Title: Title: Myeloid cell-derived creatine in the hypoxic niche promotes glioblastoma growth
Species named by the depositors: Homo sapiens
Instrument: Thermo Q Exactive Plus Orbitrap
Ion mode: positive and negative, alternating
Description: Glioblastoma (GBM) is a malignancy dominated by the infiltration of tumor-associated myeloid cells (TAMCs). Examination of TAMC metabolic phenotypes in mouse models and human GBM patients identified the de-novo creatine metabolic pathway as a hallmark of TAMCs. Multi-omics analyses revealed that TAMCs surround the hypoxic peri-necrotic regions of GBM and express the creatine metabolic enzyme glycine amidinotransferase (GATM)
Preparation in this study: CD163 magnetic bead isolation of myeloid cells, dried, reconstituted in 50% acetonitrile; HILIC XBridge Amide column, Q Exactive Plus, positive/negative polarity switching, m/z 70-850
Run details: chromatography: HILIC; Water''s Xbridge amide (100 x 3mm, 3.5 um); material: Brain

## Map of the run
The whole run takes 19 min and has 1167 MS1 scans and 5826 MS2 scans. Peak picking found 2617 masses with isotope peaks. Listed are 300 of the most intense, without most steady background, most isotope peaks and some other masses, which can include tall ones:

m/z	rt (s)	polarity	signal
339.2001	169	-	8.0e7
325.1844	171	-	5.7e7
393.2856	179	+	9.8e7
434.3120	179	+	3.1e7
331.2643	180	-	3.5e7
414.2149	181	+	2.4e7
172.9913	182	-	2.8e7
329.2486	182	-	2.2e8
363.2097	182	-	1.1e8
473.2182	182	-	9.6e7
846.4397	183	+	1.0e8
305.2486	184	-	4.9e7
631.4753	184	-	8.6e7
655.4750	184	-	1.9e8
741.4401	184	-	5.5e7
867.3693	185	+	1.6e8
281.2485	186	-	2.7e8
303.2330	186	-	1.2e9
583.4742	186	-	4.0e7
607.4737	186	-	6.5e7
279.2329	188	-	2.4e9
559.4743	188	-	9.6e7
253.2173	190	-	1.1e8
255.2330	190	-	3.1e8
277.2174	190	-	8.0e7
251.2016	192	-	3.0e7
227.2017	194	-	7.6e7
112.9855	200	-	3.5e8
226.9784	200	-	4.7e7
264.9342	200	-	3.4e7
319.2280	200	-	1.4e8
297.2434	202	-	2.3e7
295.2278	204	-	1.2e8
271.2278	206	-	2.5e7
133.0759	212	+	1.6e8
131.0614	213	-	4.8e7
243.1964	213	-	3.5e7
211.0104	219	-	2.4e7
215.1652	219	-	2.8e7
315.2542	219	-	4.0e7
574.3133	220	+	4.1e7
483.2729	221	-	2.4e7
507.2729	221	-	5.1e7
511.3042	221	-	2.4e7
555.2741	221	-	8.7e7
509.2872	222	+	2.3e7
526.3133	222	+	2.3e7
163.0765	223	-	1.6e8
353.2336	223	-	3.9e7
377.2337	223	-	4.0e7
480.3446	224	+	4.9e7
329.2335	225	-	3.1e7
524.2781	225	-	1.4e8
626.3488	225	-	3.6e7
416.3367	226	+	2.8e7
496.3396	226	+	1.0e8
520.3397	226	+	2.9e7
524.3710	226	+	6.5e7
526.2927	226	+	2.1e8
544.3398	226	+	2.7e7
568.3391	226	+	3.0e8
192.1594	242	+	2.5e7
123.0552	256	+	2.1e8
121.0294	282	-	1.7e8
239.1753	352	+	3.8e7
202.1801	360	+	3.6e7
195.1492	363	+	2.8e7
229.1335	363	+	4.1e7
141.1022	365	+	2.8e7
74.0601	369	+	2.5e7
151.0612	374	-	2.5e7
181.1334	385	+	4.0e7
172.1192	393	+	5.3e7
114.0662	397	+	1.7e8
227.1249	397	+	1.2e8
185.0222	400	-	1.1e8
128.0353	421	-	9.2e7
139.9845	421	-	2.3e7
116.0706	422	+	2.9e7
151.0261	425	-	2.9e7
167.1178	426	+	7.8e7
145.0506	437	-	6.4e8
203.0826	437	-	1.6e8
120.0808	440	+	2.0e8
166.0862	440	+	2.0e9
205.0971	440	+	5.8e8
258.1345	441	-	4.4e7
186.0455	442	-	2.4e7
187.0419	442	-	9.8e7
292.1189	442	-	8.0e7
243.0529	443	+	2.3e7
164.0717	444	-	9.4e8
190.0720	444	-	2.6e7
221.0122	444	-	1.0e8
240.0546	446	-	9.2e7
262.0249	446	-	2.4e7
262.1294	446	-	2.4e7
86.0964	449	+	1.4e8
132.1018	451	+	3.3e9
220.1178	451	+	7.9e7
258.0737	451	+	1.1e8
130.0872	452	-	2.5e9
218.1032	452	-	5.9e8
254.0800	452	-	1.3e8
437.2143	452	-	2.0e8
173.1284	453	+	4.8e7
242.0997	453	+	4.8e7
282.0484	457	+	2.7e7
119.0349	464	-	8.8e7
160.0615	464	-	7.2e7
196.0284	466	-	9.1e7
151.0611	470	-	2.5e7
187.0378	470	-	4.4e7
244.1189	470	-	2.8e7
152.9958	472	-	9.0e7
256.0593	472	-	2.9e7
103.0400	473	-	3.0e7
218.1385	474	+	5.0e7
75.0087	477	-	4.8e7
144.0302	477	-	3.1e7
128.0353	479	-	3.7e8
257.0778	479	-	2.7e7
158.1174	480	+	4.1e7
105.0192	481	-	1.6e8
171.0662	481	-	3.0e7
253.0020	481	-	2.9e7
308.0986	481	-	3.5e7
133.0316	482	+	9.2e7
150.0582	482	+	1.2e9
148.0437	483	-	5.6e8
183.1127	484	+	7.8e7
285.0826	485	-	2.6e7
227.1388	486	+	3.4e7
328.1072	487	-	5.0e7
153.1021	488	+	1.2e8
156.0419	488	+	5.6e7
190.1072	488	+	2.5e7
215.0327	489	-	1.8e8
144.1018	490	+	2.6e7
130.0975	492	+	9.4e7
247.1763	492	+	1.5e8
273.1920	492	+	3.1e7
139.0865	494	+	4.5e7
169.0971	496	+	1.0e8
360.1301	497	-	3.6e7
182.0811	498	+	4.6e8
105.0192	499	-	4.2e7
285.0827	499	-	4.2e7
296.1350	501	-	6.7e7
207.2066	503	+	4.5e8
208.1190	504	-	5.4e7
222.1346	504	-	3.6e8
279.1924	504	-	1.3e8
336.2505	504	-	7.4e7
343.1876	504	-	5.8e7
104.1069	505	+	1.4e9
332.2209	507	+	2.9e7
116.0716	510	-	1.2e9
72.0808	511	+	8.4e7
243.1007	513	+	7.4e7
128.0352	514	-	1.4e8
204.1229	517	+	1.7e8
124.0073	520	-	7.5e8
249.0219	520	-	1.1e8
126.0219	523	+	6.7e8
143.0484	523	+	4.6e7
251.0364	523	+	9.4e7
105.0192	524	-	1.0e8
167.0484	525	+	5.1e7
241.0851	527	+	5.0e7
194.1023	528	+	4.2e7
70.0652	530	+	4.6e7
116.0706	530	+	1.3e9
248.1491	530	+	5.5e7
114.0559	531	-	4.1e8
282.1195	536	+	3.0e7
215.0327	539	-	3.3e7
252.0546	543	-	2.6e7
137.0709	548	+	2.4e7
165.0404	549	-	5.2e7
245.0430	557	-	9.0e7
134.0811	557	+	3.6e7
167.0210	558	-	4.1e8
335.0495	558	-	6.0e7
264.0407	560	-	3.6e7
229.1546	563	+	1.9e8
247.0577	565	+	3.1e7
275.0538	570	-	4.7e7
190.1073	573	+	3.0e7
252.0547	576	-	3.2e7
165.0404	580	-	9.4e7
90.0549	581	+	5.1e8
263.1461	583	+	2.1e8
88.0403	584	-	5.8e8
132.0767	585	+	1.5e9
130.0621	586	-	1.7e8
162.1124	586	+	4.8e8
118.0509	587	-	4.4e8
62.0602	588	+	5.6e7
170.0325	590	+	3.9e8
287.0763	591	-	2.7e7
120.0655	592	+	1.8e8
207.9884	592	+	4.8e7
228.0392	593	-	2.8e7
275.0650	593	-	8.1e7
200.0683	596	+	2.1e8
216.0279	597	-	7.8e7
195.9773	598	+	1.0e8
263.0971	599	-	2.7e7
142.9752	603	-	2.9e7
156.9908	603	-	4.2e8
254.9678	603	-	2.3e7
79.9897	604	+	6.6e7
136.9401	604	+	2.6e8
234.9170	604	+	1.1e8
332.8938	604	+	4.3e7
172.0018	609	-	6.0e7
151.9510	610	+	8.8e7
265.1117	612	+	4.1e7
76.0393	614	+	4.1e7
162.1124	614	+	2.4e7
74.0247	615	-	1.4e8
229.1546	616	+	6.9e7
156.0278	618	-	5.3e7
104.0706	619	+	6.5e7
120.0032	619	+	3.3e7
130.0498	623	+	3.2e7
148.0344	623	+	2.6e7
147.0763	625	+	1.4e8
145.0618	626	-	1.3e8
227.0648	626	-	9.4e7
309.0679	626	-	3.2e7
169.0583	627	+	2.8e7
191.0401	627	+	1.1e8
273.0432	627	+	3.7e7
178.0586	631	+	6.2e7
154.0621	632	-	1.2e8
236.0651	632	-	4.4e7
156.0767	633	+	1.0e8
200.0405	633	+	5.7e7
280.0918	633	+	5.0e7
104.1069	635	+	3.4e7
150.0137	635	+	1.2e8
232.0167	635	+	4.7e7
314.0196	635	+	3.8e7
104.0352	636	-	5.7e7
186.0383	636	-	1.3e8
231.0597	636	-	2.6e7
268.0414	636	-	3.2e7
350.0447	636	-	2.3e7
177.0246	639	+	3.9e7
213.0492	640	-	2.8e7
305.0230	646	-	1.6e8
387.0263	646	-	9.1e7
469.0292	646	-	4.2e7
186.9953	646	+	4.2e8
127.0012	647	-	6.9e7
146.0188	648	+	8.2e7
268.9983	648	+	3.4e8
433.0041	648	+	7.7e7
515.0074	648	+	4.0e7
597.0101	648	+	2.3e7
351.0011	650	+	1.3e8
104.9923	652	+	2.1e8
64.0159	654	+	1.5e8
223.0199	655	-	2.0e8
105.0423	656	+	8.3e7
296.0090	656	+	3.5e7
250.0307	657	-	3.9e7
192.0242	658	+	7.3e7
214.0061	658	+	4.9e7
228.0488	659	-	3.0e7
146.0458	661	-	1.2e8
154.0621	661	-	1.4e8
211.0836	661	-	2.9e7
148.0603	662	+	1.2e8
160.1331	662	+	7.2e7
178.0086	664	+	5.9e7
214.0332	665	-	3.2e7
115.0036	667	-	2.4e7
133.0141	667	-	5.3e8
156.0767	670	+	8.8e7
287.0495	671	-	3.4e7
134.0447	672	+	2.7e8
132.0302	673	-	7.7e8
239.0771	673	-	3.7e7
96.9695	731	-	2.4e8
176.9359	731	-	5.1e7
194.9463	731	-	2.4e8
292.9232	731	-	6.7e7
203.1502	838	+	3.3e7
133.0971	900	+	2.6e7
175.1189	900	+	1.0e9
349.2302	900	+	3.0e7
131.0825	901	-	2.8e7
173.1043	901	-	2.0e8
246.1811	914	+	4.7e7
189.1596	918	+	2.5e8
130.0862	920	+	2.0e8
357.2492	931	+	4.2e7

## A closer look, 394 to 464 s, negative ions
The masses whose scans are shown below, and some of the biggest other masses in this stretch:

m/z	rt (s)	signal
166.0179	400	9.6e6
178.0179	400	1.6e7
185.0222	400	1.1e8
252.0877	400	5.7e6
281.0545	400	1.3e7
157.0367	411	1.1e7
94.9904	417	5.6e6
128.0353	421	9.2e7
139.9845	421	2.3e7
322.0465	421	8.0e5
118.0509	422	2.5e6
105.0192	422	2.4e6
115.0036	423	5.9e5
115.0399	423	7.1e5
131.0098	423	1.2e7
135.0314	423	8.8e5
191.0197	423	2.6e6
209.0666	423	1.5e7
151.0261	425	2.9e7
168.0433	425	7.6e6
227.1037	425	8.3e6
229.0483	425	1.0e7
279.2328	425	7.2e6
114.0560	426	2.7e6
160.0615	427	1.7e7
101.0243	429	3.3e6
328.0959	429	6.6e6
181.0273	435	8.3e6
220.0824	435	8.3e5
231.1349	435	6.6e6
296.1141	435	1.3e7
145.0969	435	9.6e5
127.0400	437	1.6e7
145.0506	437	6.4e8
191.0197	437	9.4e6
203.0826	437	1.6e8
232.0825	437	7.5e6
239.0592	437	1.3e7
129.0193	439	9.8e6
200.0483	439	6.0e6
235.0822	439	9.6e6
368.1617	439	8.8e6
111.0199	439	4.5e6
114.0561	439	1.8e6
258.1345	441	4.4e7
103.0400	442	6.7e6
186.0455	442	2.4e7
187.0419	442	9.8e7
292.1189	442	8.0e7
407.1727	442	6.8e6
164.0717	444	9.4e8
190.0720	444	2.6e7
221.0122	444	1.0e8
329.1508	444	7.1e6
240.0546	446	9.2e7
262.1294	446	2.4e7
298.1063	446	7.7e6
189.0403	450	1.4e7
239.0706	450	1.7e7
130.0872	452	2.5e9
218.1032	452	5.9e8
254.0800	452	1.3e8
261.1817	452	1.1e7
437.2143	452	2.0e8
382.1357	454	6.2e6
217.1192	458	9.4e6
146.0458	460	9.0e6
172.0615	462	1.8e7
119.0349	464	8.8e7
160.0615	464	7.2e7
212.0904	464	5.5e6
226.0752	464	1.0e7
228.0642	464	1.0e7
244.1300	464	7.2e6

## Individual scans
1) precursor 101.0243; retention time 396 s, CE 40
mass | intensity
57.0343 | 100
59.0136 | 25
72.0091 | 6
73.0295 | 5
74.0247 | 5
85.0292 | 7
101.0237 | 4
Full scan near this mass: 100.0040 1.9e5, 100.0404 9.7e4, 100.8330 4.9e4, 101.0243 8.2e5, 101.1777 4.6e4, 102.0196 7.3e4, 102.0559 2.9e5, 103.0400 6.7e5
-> Fragment formulas: 59.0136 C2H3O2-, 57.0343 C3H5O-. Composition C4H5O3-; not identified further.

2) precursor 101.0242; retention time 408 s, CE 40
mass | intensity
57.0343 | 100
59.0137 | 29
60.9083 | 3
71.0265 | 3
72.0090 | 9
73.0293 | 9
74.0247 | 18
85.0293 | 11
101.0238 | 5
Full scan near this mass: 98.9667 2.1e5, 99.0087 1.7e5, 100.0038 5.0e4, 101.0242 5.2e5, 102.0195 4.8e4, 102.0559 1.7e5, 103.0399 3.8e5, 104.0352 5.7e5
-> Peaks explained: 73.0293 C3H5O2-, 59.0137 C2H3O2-, 57.0343 C3H5O-. Composition C4H5O3-; not identified further.

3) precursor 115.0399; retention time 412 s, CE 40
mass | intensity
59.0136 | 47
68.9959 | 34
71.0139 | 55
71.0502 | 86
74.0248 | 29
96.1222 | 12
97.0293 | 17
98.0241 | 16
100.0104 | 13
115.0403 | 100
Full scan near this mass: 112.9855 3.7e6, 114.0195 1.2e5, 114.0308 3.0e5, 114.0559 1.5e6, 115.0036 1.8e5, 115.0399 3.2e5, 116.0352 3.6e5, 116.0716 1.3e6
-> Composition C5H7O3-; not identified further.

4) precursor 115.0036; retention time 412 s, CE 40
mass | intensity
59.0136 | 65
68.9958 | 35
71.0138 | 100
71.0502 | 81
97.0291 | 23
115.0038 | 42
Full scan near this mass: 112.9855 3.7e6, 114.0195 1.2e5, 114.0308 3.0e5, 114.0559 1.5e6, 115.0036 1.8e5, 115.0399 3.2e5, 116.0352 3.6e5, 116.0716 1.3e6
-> Assigned ions: 71.0138 C3H3O2-, 59.0136 C2H3O2-. Composition C4H3O4-; not identified further.

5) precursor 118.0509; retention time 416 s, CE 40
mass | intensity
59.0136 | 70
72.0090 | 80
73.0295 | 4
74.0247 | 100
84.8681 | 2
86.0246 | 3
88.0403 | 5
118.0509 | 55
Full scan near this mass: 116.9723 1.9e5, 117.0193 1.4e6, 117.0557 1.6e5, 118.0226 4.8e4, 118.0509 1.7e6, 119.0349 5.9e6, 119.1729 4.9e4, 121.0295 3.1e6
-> Ion C4H8NO3-, likely [M-H]- of C4H9NO3; structure open.
Candidates for C4H9NO3 [M-H]-, with the chance of each: threonine, CC(O)C(N)C(=O)O (33%); other (67%)

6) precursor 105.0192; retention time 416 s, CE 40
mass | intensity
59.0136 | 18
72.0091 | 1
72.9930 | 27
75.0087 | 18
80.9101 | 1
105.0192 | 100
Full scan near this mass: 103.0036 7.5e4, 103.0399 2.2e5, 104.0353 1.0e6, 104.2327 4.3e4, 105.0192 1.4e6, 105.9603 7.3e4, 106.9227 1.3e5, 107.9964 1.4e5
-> Composition C3H5O4-; not identified further.

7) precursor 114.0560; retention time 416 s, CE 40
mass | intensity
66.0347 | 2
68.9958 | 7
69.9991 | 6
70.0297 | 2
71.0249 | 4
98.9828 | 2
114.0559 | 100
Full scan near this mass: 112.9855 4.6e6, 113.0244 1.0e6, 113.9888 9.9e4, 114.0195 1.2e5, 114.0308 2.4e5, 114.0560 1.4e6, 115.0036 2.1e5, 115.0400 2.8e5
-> Assigned product ions: 70.0297 C3H4NO-, 66.0347 C4H4N-. Composition C5H8NO2-; not identified further.

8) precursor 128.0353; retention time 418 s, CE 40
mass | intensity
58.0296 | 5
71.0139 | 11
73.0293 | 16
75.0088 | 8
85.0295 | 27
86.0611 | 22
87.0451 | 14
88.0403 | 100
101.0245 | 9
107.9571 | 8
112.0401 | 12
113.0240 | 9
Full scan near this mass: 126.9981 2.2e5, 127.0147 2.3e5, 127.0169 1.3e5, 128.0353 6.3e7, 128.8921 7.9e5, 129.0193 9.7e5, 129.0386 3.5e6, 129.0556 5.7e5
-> Tentative composition C5H6NO3-.

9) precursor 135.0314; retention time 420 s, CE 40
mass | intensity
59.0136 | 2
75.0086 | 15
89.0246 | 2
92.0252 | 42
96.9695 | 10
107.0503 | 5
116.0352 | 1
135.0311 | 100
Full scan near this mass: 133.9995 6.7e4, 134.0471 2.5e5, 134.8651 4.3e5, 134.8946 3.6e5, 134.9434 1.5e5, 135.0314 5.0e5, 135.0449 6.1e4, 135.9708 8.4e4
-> Precursor loses HNCO to 92.0252. Fragments with one fitting formula: 92.0252 C4H2N3-, 75.0086 C2H3O3-. The spectrum may be mixed.

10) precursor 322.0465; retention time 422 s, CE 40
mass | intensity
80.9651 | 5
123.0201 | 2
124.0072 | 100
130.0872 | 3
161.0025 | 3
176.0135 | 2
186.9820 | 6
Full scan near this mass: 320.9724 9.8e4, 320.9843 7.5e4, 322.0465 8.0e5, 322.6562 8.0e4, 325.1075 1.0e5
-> Probably not a sample metabolite as such: calcium adduct ion, CaC9H16NO9-.

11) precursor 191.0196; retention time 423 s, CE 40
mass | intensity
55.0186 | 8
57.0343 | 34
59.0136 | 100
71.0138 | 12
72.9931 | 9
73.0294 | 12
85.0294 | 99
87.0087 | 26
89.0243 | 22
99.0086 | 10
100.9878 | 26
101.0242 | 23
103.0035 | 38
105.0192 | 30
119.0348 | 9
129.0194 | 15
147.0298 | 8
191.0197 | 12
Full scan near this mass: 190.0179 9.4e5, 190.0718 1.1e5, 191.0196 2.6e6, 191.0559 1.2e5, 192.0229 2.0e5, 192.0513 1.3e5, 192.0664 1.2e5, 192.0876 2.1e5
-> Ion C6H7O7-, likely [M-H]- of C6H8O7; structure open.
Candidates for C6H8O7 [M-H]-, with the chance of each: galactaro-1,5-lactone, O=C1OC(C(=O)O)C(O)C(O)C1O (34%); Glucaro-1,4-lactone, O=C1OC(C(O)C(=O)O)C(O)C1O (20%); other (46%)

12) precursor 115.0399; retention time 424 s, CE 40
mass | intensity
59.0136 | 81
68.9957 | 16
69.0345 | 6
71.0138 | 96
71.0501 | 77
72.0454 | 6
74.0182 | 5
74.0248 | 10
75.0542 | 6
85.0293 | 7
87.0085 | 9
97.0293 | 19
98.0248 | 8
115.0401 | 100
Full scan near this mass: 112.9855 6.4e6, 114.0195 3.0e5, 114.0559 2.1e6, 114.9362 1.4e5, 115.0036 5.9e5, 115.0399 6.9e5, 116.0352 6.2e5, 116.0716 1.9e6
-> Fragments: 71.0501 C4H7O-, 71.0138 C3H3O2-, 59.0136 C2H3O2-. Composition C5H7O3-; not identified further.

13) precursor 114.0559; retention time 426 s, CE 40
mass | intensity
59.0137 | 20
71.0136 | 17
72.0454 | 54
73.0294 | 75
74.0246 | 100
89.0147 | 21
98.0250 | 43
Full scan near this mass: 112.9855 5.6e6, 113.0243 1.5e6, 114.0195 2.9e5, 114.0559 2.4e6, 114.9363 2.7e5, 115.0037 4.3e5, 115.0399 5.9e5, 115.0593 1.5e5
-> Peaks explained: 74.0246 C2H4NO2-, 73.0294 C3H5O2-, 72.0454 C3H6NO-. Ion C5H8NO2-, likely [M-H]- of C5H9NO2; structure open.
Candidates for C5H9NO2 [M-H]-, with the chance of each: N-Methyldiacetamide, CC(=O)N(C)C(C)=O (7%); 2-(prop-1-en-2-ylamino)acetic acid, C=C(C)NCC(=O)O (7%); N-hydroxy-N-prop-1-en-2-ylacetamide, C=C(C)N(O)C(C)=O (3%); N-(2-oxopropyl)acetamide, CC(=O)CNC(C)=O (3%); other (80%)

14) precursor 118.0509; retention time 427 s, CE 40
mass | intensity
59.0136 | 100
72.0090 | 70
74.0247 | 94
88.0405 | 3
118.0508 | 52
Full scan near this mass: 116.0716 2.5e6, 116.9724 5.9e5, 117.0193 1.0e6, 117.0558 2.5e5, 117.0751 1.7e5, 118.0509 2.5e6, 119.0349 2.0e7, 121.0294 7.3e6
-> Ion C4H8NO3-, likely [M-H]- of C4H9NO3; structure open. Class: Carboxylic acids and derivatives.
Candidates for C4H9NO3 [M-H]-, with the chance of each: threonine, CC(O)C(N)C(=O)O (34%); other (66%)

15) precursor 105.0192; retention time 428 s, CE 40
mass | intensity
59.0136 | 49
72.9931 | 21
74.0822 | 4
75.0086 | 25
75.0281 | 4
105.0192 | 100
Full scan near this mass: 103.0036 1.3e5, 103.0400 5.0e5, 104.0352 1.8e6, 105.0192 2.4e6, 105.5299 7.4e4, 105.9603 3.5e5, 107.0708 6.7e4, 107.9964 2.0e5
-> Composition C3H5O4-; not identified further.

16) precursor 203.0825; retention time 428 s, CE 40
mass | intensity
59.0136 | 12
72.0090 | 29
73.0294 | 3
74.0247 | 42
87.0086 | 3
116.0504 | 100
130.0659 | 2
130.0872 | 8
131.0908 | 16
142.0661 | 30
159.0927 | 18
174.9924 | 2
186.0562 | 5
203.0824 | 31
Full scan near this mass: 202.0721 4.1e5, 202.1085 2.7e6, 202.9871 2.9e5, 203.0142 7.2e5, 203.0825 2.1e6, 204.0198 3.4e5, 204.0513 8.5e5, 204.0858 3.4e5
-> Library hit: Tryptophan; C11H12N2O2; [M-H]-; NC(Cc1c[nH]c2ccccc12)C(=O)O.

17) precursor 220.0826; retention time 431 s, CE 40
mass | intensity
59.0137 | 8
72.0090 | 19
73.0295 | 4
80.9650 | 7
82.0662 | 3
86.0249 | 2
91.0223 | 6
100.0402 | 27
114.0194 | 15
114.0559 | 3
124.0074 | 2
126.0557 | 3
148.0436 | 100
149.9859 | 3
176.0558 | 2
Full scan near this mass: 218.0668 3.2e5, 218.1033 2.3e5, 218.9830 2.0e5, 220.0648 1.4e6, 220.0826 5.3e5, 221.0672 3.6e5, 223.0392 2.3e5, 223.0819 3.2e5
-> Tentative composition C8H14NO6-. Some main peaks are unassigned, so the spectrum may be mixed. The spectrum may be mixed.

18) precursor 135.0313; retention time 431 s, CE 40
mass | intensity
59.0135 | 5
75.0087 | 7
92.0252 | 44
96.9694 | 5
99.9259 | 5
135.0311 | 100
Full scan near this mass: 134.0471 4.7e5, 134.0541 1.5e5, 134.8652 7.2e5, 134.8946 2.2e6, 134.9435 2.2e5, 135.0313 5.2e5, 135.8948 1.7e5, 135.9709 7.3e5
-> Formula candidates: C5H3N4O-, score 0.47. Precursor loses HNCO to 92.0252. Fragments with one fitting formula: 92.0252 C4H2N3-, 75.0087 C2H3O3-, 59.0135 C2H3O2-. The spectrum may be mixed.

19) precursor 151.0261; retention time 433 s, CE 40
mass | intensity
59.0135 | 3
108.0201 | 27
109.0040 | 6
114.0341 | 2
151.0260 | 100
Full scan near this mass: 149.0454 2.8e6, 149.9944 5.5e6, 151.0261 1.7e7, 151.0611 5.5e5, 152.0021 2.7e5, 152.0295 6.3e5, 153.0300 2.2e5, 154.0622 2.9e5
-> Composition C5H3N4O2-; not identified further.

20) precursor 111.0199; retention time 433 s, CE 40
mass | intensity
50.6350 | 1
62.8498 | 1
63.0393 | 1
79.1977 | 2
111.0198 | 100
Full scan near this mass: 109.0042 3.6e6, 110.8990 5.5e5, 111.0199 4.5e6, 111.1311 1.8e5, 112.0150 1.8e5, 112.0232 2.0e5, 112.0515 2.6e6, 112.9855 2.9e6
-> Composition C4H3N2O2-; not identified further. This scan alone may not settle the call.

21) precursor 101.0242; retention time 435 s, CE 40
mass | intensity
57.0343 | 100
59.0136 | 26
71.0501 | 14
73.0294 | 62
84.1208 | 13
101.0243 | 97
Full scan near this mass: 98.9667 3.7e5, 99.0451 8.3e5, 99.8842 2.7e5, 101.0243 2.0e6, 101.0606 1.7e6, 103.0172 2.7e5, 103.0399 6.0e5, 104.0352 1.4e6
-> Assigned ions: 73.0294 C3H5O2-, 59.0136 C2H3O2-, 57.0343 C3H5O-. Composition C4H5O3-; not identified further.

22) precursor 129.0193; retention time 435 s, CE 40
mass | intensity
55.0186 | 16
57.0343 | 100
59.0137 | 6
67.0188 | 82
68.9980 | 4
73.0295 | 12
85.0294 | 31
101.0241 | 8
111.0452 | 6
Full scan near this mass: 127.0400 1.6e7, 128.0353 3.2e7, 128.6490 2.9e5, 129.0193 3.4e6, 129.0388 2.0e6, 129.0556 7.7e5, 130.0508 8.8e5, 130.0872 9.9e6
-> Composition C5H5O4-; not identified further.

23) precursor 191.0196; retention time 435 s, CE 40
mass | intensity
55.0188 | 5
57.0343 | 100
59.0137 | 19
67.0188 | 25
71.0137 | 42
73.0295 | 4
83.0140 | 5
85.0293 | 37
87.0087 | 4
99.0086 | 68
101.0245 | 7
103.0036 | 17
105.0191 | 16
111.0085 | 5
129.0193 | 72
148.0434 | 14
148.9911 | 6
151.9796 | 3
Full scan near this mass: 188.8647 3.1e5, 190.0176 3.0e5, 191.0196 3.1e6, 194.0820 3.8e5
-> [M-H]- of C6H8O7; best candidate, uncertain: Citric acid, O=C(O)CC(O)(CC(=O)O)C(=O)O.
Candidates for C6H8O7 [M-H]-, with the chance of each: Citric acid, O=C(O)CC(O)(CC(=O)O)C(=O)O (64%); Glucaro-1,4-lactone, O=C1OC(C(O)C(=O)O)C(O)C1O (5%); other (31%)

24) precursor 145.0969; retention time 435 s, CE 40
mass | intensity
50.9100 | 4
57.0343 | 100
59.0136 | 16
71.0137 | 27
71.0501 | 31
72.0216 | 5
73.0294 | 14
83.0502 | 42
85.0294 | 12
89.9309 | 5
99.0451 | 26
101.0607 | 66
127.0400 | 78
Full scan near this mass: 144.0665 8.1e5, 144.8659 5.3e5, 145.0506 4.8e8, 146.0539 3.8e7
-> Fragments with one fitting formula: 101.0607 C5H9O2-, 83.0502 C5H7O-, 71.0501 C4H7O-, 71.0137 C3H3O2-, 57.0343 C3H5O-. The spectrum may be mixed.

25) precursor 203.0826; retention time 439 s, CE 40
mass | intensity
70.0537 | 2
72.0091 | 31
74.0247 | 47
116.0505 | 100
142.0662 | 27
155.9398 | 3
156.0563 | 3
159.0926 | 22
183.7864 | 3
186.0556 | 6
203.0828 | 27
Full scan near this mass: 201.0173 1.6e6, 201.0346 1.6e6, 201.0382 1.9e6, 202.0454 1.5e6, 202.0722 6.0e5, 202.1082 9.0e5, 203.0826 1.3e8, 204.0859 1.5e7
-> [M-H]-, C11H12N2O2, NC(Cc1c[nH]c2ccccc12)C(=O)O, Tryptophan [level 2]

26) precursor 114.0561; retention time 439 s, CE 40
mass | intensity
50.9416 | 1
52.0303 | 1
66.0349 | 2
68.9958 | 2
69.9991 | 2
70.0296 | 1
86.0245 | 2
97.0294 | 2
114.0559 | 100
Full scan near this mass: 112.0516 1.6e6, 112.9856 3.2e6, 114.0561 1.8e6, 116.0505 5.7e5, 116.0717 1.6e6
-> Composition C5H8NO2-; not identified further.

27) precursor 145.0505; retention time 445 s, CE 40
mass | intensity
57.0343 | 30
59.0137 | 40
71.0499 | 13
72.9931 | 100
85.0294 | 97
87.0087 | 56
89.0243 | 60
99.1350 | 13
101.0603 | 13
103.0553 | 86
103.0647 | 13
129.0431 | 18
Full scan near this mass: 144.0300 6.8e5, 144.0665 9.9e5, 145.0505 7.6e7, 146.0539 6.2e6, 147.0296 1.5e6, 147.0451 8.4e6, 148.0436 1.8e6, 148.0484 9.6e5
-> Composition C6H9O4-; not identified further.

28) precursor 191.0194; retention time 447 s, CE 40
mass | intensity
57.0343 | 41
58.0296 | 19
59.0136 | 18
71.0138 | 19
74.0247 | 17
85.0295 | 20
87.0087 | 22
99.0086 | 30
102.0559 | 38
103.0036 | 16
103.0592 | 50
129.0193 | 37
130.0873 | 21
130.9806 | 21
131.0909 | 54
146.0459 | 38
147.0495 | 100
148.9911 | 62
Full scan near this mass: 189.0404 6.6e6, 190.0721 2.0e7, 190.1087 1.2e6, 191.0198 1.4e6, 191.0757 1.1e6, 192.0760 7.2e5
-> Composition C6H7O7-; not identified further. This scan alone may not settle the call. Some main peaks are unassigned, so the spectrum may be mixed.

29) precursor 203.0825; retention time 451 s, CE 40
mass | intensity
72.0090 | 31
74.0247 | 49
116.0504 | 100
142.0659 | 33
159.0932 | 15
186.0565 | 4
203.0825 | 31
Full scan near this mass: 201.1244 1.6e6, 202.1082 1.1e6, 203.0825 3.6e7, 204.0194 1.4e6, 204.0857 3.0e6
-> Assigned ions: 116.0504 C8H6N-, 74.0247 C2H4NO2-. [M-H]-, C11H12N2O2, NC(Cc1c[nH]c2ccccc12)C(=O)O, Tryptophan [level 2]

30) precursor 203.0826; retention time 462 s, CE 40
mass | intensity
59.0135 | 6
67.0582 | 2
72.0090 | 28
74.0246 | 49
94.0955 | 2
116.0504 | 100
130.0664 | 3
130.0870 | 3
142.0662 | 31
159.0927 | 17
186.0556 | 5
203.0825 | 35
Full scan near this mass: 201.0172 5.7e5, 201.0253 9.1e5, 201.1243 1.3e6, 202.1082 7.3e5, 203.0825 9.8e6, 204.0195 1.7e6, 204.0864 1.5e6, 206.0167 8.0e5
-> Tryptophan, C11H12N2O2, [M-H]-, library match (level 2). SMILES C(N)(Cc1c[nH]c2ccccc12)C(=O)O

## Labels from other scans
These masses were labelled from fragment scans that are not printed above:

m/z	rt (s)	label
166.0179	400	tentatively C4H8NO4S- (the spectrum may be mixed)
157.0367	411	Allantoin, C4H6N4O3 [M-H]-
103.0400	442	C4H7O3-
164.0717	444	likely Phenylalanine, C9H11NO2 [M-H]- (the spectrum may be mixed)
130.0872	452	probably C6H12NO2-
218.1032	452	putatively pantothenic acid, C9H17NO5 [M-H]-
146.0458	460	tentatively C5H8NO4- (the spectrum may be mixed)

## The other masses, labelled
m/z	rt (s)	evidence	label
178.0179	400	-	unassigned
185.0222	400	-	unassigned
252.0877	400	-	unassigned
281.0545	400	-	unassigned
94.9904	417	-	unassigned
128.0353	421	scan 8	tentatively C5H6NO3-
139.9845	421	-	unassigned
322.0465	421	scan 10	probably a calcium adduct ion
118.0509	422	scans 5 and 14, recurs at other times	probably C4H9NO3 [M-H]- (perhaps background, or a peak's tail)
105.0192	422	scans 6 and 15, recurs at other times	C3H5O4- (perhaps background, or a peak's tail)
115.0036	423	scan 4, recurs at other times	C4H3O4- (perhaps background, or a peak's tail)
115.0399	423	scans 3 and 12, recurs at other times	C5H7O3- (perhaps background, or a peak's tail)
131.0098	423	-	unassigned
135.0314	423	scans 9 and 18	unassigned
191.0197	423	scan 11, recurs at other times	probably C6H8O7 [M-H]- (perhaps background, or a peak's tail)
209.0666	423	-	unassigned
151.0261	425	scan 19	C5H3N4O2-
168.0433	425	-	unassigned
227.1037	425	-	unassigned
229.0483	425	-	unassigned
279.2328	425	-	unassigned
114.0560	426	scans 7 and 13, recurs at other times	probably C5H9NO2 [M-H]- (perhaps background, or a peak's tail)
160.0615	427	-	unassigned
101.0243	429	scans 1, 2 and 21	C4H5O3-
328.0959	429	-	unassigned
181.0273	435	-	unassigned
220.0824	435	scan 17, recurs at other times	tentatively C8H14NO6- (the spectrum may be mixed) (perhaps background, or a peak's tail)
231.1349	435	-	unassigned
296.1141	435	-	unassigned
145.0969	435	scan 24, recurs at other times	unassigned (perhaps background, or a peak's tail)
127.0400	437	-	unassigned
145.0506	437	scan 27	C6H9O4-
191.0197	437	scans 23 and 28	tentatively Citric acid, C6H8O7 [M-H]-
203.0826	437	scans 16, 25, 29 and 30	putatively Tryptophan, C11H12N2O2 [M-H]-
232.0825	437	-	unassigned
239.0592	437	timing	probably [M+Cl]- of the molecule that gives 203.0826 (putatively Tryptophan)
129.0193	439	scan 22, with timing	C5H5O4-, probably an in-source fragment of the molecule that gives 191.0197 (tentatively Citric acid)
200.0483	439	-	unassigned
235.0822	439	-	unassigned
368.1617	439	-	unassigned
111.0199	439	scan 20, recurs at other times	probably C4H3N2O2- (perhaps background, or a peak's tail)
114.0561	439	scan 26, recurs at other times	C5H8NO2- (perhaps background, or a peak's tail)
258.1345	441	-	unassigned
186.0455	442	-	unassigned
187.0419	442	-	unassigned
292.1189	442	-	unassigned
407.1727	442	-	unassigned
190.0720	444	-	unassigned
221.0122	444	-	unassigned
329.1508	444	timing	probably [2M-H]- of the molecule that gives 164.0717 (likely Phenylalanine)
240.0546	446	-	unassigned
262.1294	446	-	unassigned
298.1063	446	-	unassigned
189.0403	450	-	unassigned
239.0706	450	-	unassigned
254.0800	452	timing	probably [M+Cl]- of the molecule that gives 218.1032 (putatively pantothenic acid)
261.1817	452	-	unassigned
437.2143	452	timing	probably [2M-H]- of the molecule that gives 218.1032 (putatively pantothenic acid)
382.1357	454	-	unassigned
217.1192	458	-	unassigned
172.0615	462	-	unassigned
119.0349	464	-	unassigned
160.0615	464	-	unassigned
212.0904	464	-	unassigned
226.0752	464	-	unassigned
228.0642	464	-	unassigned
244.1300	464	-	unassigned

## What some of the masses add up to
- At 437 s, 2 masses probably come from one molecule, putatively Tryptophan (C11H12N2O2): 203.0826 [M-H]- and 239.0592 [M+Cl]-.
- At 437 s, 2 masses probably come from one molecule, tentatively Citric acid (C6H8O7): 191.0197 [M-H]- and 129.0193 fragment.
- At 444 s, 2 masses probably come from one molecule, likely Phenylalanine (C9H11NO2): 164.0717 [M-H]- and 329.1508 [2M-H]-.
- At 452 s, 3 masses probably come from one molecule, putatively pantothenic acid (C9H17NO5): 218.1032 [M-H]-, 254.0800 [M+Cl]- and 437.2143 [2M-H]-.